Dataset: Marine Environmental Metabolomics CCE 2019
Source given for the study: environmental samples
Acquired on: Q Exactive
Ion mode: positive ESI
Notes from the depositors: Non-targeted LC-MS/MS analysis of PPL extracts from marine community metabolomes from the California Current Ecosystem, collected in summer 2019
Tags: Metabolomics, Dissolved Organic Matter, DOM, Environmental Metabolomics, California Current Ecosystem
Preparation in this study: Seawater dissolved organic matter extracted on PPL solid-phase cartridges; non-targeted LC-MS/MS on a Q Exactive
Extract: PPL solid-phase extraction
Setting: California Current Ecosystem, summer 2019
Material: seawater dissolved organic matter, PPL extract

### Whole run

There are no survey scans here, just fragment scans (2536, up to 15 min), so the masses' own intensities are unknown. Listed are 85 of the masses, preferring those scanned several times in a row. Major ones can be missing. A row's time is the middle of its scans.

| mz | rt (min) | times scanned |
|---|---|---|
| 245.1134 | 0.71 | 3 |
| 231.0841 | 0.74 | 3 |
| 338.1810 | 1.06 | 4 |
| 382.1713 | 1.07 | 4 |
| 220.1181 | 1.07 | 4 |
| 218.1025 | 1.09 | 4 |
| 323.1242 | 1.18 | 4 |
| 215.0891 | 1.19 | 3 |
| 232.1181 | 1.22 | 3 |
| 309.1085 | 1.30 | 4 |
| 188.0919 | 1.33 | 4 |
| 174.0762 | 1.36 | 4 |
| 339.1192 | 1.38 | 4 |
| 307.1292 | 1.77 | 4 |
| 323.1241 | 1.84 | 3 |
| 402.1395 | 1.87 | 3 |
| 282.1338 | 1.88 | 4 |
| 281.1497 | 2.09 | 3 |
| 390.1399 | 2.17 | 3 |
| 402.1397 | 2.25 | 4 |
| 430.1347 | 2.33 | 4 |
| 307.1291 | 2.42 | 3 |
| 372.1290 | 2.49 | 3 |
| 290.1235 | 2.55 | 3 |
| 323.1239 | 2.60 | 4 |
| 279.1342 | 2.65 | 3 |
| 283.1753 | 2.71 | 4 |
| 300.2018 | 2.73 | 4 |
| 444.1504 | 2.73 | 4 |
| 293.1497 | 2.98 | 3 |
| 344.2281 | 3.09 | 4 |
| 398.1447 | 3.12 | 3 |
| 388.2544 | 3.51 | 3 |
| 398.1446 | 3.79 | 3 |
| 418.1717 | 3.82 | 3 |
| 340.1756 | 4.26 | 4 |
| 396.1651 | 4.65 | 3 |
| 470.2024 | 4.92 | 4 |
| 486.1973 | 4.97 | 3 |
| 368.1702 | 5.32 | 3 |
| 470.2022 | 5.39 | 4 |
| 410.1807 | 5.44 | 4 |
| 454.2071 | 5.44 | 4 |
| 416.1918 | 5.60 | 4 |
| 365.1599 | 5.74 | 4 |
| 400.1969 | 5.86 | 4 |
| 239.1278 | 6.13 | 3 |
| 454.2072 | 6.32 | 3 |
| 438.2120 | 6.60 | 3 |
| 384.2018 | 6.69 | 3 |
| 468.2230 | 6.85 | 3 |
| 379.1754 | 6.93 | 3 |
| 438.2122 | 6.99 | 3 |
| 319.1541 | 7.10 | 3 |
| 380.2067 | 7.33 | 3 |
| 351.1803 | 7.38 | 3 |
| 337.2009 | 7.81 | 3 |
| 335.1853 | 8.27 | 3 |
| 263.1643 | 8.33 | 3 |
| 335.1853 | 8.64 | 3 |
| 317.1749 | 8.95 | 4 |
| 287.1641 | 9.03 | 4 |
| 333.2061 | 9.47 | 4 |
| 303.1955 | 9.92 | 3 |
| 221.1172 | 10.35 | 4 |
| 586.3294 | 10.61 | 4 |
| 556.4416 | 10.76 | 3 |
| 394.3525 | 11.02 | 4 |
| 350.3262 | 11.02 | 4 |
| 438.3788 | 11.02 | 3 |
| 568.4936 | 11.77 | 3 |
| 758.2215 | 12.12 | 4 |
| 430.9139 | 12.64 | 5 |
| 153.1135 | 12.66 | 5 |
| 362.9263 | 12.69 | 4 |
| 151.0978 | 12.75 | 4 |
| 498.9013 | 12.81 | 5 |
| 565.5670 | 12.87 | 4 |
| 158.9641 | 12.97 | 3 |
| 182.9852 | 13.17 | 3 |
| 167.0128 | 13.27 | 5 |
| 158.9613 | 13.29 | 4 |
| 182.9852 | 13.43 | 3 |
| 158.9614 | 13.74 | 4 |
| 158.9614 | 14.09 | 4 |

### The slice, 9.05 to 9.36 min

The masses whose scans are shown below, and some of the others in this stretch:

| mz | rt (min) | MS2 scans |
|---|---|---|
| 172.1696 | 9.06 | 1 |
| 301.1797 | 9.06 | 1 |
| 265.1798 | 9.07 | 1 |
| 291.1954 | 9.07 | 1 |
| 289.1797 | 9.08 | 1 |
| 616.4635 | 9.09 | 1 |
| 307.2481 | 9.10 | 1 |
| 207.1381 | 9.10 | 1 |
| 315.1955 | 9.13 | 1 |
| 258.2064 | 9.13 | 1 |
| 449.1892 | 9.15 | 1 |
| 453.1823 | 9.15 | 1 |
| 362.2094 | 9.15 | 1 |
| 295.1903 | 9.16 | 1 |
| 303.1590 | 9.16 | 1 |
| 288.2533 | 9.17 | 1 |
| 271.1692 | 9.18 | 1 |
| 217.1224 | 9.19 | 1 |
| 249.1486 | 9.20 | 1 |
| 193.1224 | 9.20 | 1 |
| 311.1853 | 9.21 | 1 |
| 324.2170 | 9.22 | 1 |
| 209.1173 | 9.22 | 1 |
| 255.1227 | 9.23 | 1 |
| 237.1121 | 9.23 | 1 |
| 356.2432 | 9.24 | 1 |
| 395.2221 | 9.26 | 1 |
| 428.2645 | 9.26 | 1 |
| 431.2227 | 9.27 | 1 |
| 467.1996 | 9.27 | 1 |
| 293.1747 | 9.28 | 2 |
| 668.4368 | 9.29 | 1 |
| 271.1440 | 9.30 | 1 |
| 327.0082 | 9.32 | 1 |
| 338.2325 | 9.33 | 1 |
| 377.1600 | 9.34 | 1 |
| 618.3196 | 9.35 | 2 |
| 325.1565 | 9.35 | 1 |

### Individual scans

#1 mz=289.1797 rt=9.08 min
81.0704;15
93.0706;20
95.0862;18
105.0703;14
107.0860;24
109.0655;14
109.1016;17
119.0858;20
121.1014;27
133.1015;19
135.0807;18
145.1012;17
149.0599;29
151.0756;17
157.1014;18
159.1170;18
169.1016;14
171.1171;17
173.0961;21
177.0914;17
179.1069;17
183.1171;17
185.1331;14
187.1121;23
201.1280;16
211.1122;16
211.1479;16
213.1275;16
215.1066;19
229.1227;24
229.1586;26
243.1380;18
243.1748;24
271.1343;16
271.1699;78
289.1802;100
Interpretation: Ion formula C18H25O3+; adduct and structure open. Confidence 0.99.
Peak assignments:
81.0704 = C6H9+
93.0706 = C7H9+
95.0862 = C7H11+
105.0703 = C8H9+
107.0860 = C8H11+
109.0655 = C7H9O+
109.1016 = C8H13+
119.0858 = C9H11+
121.1014 = C9H13+
135.0807 = C9H11O+
149.0599 = C9H9O2+
151.0756 = C9H11O2+
157.1014 = C12H13+
159.1170 = C12H15+
169.1016 = C13H13+
171.1171 = C13H15+
173.0961 = C12H13O+
177.0914 = C11H13O2+
179.1069 = C11H15O2+
183.1171 = C14H15+
185.1331 = C14H17+
187.1121 = C13H15O+
201.1280 = C14H17O+ (C4H8O2 lost)
211.1122 = C15H15O+
211.1479 = C16H19+ (C2H6O3 lost)
213.1275 = C15H17O+ (C3H8O2 lost)
215.1066 = C14H15O2+ (C4H10O lost)
229.1227 = C15H17O2+ (C3H8O lost)
229.1586 = C16H21O+ (C2H4O2 lost)
243.1380 = C16H19O2+ (C2H6O lost)
243.1748 = C17H23O+ (CH2O2 lost)
271.1699 = C18H23O2+ (H2O lost)
289.1802 = precursor

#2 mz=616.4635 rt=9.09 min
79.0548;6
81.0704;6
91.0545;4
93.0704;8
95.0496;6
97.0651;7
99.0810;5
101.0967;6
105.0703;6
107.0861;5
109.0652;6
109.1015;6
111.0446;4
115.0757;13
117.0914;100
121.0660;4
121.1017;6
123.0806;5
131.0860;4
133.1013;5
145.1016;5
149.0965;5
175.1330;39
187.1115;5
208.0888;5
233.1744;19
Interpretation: [M+NH4]+ of C30H62O11; probably PPG (10), CC(O)COC(C)COC(C)COC(C)COC(C)COC(C)COC(C)COC(C)COC(C)COC(C)CO or a near isomer. Confidence 0.85.
Peak assignments:
79.0548 = C6H7+
81.0704 = C6H9+
91.0545 = C7H7+
93.0704 = C7H9+
95.0496 = C6H7O+
97.0651 = C6H9O+
99.0810 = C6H11O+
101.0967 = C6H13O+
105.0703 = C8H9+
107.0861 = C8H11+
109.0652 = C7H9O+
109.1015 = C8H13+
111.0446 = C6H7O2+
115.0757 = C6H11O2+
117.0914 = C6H13O2+
121.0660 = C8H9O+
121.1017 = C9H13+
123.0806 = C8H11O+
131.0860 = C10H11+
149.0965 = C10H13O+
175.1330 = C9H19O3+
187.1115 = C13H15O+
Candidates for C30H62O11 [M+NH4]+, with the chance of each:
0.21 PPG (10), CC(O)COC(C)COC(C)COC(C)COC(C)COC(C)COC(C)COC(C)COC(C)COC(C)CO
0.79 none of these

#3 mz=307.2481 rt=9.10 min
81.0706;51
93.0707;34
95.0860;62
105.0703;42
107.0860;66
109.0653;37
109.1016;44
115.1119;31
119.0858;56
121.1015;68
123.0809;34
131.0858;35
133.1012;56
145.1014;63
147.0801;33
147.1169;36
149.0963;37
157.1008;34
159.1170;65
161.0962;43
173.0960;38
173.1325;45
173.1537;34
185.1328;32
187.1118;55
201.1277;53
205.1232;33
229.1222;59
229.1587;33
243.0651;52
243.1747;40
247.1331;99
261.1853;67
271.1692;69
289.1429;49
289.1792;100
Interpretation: Ion C16H35O5+, likely [M+H]+ of C16H34O5; structure open.

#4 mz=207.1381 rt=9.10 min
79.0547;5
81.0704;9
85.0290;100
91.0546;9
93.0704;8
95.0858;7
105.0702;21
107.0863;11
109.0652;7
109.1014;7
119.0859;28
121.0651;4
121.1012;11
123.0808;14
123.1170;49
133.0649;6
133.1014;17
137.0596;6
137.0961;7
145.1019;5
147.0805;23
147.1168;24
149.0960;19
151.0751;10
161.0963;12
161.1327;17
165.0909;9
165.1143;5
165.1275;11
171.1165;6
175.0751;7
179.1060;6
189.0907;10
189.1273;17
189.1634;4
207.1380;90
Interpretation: Ion formula C13H19O2+; adduct and structure open. Possibly formed in the source. Confidence 1.00.
Peak assignments:
79.0547 = C6H7+
81.0704 = C6H9+
85.0290 = C4H5O2+
91.0546 = C7H7+
93.0704 = C7H9+
95.0858 = C7H11+
105.0702 = C8H9+
107.0863 = C8H11+
109.0652 = C7H9O+ (C6H10O lost)
109.1014 = C8H13+ (C5H6O2 lost)
119.0859 = C9H11+ (C4H8O2 lost)
121.0651 = C8H9O+ (C5H10O lost)
121.1012 = C9H13+ (C4H6O2 lost)
123.0808 = C8H11O+ (C5H8O lost)
123.1170 = C9H15+ (C4H4O2 lost)
133.0649 = C9H9O+ (C4H10O lost)
137.0596 = C8H9O2+ (C5H10 lost)
137.0961 = C9H13O+ (C4H6O lost)
147.0805 = C10H11O+ (C3H8O lost)
147.1168 = C11H15+ (C2H4O2 lost)
149.0960 = C10H13O+ (C3H6O lost)
151.0751 = C9H11O2+ (C4H8 lost)
161.0963 = C11H13O+ (C2H6O lost)
161.1327 = C12H17+ (CH2O2 lost)
165.0909 = C10H13O2+ (C3H6 lost)
165.1275 = C11H17O+ (C2H2O lost)
171.1165 = C13H15+ (2 H2O lost)
189.1273 = C13H17O+ (H2O lost)
207.1380 = precursor

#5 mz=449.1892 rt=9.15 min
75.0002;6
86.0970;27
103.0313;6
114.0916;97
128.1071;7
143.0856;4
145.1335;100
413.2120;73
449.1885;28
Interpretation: Low-mass fragments fit 128.1071 C7H14NO+, 114.0916 C6H12NO+, 86.0970 C5H12N+. Often a marker: 86.0970 (leucine or isoleucine immonium); isomers are possible.

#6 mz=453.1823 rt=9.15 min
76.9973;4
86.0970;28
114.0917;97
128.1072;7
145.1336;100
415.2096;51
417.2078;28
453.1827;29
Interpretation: Losses from the precursor: HCl to 417.2078. Low-mass fragments fit 145.1336 C7H17N2O+, 128.1072 C7H14NO+, 114.0917 C6H12NO+, 86.0970 C5H12N+. Often a marker: 86.0970 (leucine or isoleucine immonium); isomers are possible.

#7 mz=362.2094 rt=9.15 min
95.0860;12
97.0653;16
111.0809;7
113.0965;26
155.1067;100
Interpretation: Low-mass fragments fit 155.1067 C9H15O2+, 113.0965 C7H13O+, 111.0809 C7H11O+, 97.0653 C6H9O+, 95.0860 C7H11+. Tentative formulas, best first: C17H33NO5P+, score 0.47.

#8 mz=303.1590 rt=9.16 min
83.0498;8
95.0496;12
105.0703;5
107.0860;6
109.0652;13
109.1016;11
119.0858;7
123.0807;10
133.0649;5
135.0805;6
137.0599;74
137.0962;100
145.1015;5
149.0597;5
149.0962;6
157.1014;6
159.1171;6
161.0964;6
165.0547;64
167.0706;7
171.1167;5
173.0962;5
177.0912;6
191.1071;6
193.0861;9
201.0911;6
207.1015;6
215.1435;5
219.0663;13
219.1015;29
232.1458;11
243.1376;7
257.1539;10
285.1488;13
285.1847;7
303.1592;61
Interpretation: Ion formula C18H23O4+; adduct and structure open. Confidence 1.00.
Peak assignments:
83.0498 = C5H7O+
95.0496 = C6H7O+
105.0703 = C8H9+
107.0860 = C8H11+
109.0652 = C7H9O+
109.1016 = C8H13+
119.0858 = C9H11+
123.0807 = C8H11O+
133.0649 = C9H9O+
135.0805 = C9H11O+
137.0599 = C8H9O2+
137.0962 = C9H13O+
149.0597 = C9H9O2+
149.0962 = C10H13O+
157.1014 = C12H13+
159.1171 = C12H15+
161.0964 = C11H13O+
165.0547 = C9H9O3+
167.0706 = C9H11O3+
171.1167 = C13H15+
173.0962 = C12H13O+
177.0912 = C11H13O2+
191.1071 = C12H15O2+
193.0861 = C11H13O3+
201.0911 = C13H13O2+
207.1015 = C12H15O3+ (C6H8O lost)
215.1435 = C15H19O+ (C3H4O3 lost)
219.0663 = C12H11O4+ (C6H12 lost)
219.1015 = C13H15O3+ (C5H8O lost)
232.1458 = C15H20O2+•
257.1539 = C17H21O2+ (CH2O2 lost)
285.1488 = C18H21O3+ (H2O lost)
303.1592 = precursor

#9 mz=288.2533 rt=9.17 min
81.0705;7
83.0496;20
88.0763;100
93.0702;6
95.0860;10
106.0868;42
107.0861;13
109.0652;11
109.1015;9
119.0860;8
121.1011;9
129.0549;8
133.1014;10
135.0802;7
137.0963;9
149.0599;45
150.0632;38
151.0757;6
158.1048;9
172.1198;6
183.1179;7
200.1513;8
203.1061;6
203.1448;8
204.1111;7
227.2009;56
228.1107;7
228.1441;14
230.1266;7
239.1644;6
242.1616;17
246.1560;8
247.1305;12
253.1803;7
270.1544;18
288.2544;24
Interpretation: Tentatively Lauryl diethanolamide, CCCCCCCCCCCC(=O)N(CCO)CCO or a related isomer (C16H33NO3, [M+H]+). Confidence 0.52.
Peak assignments:
81.0705 = C6H9+
83.0496 = C5H7O+
88.0763 = C4H10NO+
93.0702 = C7H9+
95.0860 = C7H11+
106.0868 = C4H12NO2+
107.0861 = C8H11+
109.0652 = C7H9O+
109.1015 = C8H13+
119.0860 = C9H11+
121.1011 = C9H13+
129.0549 = C6H9O3+
135.0802 = C9H11O+
137.0963 = C9H13O+
227.2009 = C14H27O2+ (C2H7NO lost)
288.2544 = precursor
Candidates for C16H33NO3 [M+H]+, with the chance of each:
0.31 Lauryl diethanolamide, CCCCCCCCCCCC(=O)N(CCO)CCO
0.69 none of these

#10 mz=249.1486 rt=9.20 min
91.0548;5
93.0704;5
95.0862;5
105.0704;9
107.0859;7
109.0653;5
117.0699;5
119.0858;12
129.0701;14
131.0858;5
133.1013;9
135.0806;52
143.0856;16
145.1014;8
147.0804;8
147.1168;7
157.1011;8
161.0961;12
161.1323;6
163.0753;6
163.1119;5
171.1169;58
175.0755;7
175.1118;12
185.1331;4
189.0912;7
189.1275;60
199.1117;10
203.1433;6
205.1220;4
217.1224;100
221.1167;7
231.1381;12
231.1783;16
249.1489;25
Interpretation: Ion formula C15H21O3+; adduct and structure open. Confidence 1.00.
Peak assignments:
91.0548 = C7H7+
93.0704 = C7H9+
95.0862 = C7H11+
105.0704 = C8H9+
107.0859 = C8H11+
109.0653 = C7H9O+
117.0699 = C9H9+
119.0858 = C9H11+
129.0701 = C10H9+
131.0858 = C10H11+
135.0806 = C9H11O+
143.0856 = C11H11+
147.0804 = C10H11O+
147.1168 = C11H15+
157.1011 = C12H13+ (C3H8O3 lost)
161.0961 = C11H13O+ (C4H8O2 lost)
161.1323 = C12H17+ (C3H4O3 lost)
163.0753 = C10H11O2+ (C5H10O lost)
163.1119 = C11H15O+ (C4H6O2 lost)
171.1169 = C13H15+ (C2H6O3 lost)
175.0755 = C11H11O2+ (C4H10O lost)
175.1118 = C12H15O+ (C3H6O2 lost)
185.1331 = C14H17+ (CH2O2 + H2O lost)
189.0912 = C12H13O2+ (C3H8O lost)
189.1275 = C13H17O+ (C2H4O2 lost)
199.1117 = C14H15O+
203.1433 = C14H19O+ (CH2O2 lost)
205.1220 = C13H17O2+ (C2H4O lost)
217.1224 = C14H17O2+ (CH4O lost)
231.1381 = C15H19O2+ (H2O lost)
249.1489 = precursor

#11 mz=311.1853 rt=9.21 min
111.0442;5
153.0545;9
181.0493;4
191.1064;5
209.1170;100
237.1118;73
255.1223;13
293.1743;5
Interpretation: Tentative composition C17H27O5+. Confidence 0.83.
Peak assignments:
111.0442 = C6H7O2+
153.0545 = C8H9O3+
181.0493 = C9H9O4+
191.1064 = C12H15O2+
209.1170 = C12H17O3+

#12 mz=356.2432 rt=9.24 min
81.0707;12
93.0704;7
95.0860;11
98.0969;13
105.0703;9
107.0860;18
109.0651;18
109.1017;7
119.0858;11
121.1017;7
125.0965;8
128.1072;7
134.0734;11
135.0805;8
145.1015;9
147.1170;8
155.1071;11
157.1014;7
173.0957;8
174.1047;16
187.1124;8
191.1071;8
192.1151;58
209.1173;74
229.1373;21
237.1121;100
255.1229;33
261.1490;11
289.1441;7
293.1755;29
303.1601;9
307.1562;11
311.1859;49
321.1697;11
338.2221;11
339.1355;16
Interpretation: Tentative composition C19H34NO5+. This scan alone may not settle the call. Confidence 0.74.
Peak assignments:
81.0707 = C6H9+
93.0704 = C7H9+
95.0860 = C7H11+
105.0703 = C8H9+
107.0860 = C8H11+
109.0651 = C7H9O+
109.1017 = C8H13+
119.0858 = C9H11+
121.1017 = C9H13+
125.0965 = C8H13O+
134.0734 = C9H10O+•
135.0805 = C9H11O+
147.1170 = C11H15+
155.1071 = C9H15O2+
157.1014 = C12H13+
173.0957 = C12H13O+
174.1047 = C12H14O+•
187.1124 = C13H15O+
191.1071 = C12H15O2+
192.1151 = C12H16O2+•
209.1173 = C12H17O3+
255.1229 = C13H19O5+
261.1490 = C16H21O3+
293.1755 = C17H25O4+
311.1859 = C17H27O5+ (C2H7N lost)

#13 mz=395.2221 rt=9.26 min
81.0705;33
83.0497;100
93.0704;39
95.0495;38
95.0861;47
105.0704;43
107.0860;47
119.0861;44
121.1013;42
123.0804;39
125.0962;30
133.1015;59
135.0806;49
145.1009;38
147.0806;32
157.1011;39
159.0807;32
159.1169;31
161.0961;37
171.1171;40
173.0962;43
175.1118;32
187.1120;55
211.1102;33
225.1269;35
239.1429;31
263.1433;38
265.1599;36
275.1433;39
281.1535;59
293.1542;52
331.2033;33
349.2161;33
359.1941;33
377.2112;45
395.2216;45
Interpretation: Tentative composition C25H31O4+. Confidence 0.82.
Peak assignments:
81.0705 = C6H9+
83.0497 = C5H7O+
93.0704 = C7H9+
95.0495 = C6H7O+
95.0861 = C7H11+
105.0704 = C8H9+
107.0860 = C8H11+
119.0861 = C9H11+
121.1013 = C9H13+
123.0804 = C8H11O+
125.0962 = C8H13O+
135.0806 = C9H11O+
147.0806 = C10H11O+
157.1011 = C12H13+
159.0807 = C11H11O+
159.1169 = C12H15+
161.0961 = C11H13O+
171.1171 = C13H15+
173.0962 = C12H13O+
175.1118 = C12H15O+
187.1120 = C13H15O+
239.1429 = C17H19O+
263.1433 = C19H19O+
265.1599 = C19H21O+
275.1433 = C20H19O+
281.1535 = C19H21O2+
293.1542 = C20H21O2+
377.2112 = C25H29O3+ (H2O lost)
395.2216 = precursor

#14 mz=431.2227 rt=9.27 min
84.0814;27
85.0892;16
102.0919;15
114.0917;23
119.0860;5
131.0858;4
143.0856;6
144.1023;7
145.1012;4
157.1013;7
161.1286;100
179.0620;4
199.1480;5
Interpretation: Low-mass fragments fit 161.1286 C7H17N2O2+, 157.1013 C12H13+, 144.1023 C7H14NO2+, 143.0856 C11H11+, 114.0917 C6H12NO+, 102.0919 C5H12NO+, 84.0814 C5H10N+. Often a marker: 84.0814 (lysine or pipecolate immonium); isomers are possible.

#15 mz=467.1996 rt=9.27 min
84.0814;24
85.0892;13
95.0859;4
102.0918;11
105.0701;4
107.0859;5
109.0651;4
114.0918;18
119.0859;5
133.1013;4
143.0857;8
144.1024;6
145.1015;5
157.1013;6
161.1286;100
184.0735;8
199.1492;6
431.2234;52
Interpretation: Losses from the precursor: HCl to 431.2234. Low-mass fragments fit 161.1286 C7H17N2O2+, 157.1013 C12H13+, 144.1024 C7H14NO2+, 143.0857 C11H11+, 119.0859 C9H11+, 114.0918 C6H12NO+, 107.0859 C8H11+, 102.0918 C5H12NO+, 84.0814 C5H10N+. Often a marker: 84.0814 (lysine or pipecolate immonium); isomers are possible.

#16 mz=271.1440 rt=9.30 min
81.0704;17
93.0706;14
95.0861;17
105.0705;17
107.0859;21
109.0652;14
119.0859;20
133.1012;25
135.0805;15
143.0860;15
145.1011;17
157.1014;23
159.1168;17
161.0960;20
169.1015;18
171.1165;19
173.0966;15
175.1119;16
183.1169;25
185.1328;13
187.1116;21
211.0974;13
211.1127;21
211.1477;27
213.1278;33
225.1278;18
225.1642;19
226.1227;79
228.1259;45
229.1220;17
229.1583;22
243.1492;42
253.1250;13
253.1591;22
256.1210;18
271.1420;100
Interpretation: Losses from the precursor: CO to 243.1492, CH3NO to 226.1227. Tentative formulas, best first: C16H19N2O2+, score 0.83. The first would be C16H18N2O2 as [M+H]+. Assuming C16H19N2O2+: fragment formulas: 243.1492 C15H19N2O+, 226.1227 C15H16NO+, 213.1278 C15H17O+, 211.1127 C15H15O+, 187.1116 C13H15O+, 185.1328 C14H17+, 183.1169 C14H15+, 175.1119 C12H15O+, 173.0966 C12H13O+, 171.1165 C13H15+, 169.1015 C13H13+, 161.0960 C11H13O+, 159.1168 C12H15+, 157.1014 C12H13+, 143.0860 C11H11+, 135.0805 C9H11O+, 119.0859 C9H11+, 109.0652 C7H9O+, 107.0859 C8H11+, 105.0705 C8H9+, 95.0861 C7H11+, 93.0706 C7H9+, 81.0704 C6H9+.

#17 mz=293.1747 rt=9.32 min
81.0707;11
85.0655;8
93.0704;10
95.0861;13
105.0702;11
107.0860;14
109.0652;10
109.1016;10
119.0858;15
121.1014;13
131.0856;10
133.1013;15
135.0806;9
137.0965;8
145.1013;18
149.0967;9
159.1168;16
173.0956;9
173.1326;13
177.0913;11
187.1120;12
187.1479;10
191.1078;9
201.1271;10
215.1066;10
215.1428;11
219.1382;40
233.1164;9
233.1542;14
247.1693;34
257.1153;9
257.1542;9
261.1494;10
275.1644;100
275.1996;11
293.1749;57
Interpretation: Ion C17H25O4+, likely [M+H]+ of C17H24O4; structure open. Confidence 0.76.
Peak assignments:
81.0707 = C6H9+
85.0655 = C5H9O+
93.0704 = C7H9+
95.0861 = C7H11+
105.0702 = C8H9+
107.0860 = C8H11+
109.0652 = C7H9O+
109.1016 = C8H13+
119.0858 = C9H11+
121.1014 = C9H13+
131.0856 = C10H11+
135.0806 = C9H11O+
137.0965 = C9H13O+
149.0967 = C10H13O+
159.1168 = C12H15+
173.1326 = C13H17+
177.0913 = C11H13O2+
187.1120 = C13H15O+
187.1479 = C14H19+
191.1078 = C12H15O2+
201.1271 = C14H17O+ (C3H8O3 lost)
215.1066 = C14H15O2+
215.1428 = C15H19O+ (C2H6O3 lost)
219.1382 = C14H19O2+ (C3H6O2 lost)
233.1542 = C15H21O2+ (C2H4O2 lost)
247.1693 = C16H23O2+ (CH2O2 lost)
257.1542 = C17H21O2+ (2 H2O lost)
261.1494 = C16H21O3+ (CH4O lost)
275.1644 = C17H23O3+ (H2O lost)
293.1749 = precursor

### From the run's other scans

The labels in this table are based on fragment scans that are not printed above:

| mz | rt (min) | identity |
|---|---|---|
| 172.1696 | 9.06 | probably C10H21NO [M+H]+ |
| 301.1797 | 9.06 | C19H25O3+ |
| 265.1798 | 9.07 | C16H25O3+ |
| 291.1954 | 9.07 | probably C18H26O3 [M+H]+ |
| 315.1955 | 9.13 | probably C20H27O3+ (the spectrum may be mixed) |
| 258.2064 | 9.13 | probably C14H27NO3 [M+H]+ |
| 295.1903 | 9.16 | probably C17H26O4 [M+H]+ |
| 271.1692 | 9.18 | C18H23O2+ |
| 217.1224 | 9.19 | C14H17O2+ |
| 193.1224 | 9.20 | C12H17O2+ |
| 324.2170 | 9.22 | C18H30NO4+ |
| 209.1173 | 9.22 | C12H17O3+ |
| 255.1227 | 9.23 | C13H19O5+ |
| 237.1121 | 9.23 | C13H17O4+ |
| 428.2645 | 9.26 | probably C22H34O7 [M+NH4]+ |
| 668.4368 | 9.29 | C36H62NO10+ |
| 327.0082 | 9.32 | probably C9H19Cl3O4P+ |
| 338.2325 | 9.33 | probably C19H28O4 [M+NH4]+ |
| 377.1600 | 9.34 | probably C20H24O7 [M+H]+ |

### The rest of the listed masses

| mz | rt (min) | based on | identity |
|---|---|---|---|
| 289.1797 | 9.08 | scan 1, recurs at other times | C18H25O3+ (perhaps background, or a peak's tail) |
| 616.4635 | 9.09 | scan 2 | likely PPG (10) or an isomer, C30H62O11 [M+NH4]+, usually a lab contaminant |
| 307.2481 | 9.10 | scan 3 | probably C16H34O5 [M+H]+ |
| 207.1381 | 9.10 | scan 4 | C13H19O2+ |
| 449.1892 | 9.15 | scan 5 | unknown |
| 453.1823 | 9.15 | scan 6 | unknown |
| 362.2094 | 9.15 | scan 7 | unknown |
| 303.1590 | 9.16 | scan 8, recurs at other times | C18H23O4+ (perhaps background, or a peak's tail) |
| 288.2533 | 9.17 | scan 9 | tentatively Lauryl diethanolamide or an isomer, C16H33NO3 [M+H]+, usually a lab contaminant |
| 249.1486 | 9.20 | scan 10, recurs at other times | C15H21O3+ (perhaps background, or a peak's tail) |
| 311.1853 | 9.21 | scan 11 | tentatively C17H27O5+ |
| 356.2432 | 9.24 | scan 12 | tentatively C19H34NO5+ |
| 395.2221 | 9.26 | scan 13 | tentatively C25H31O4+ |
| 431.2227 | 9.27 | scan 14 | unknown |
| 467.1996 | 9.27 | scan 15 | unknown |
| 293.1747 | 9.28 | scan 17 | probably C17H24O4 [M+H]+ |
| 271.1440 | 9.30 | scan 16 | unknown |
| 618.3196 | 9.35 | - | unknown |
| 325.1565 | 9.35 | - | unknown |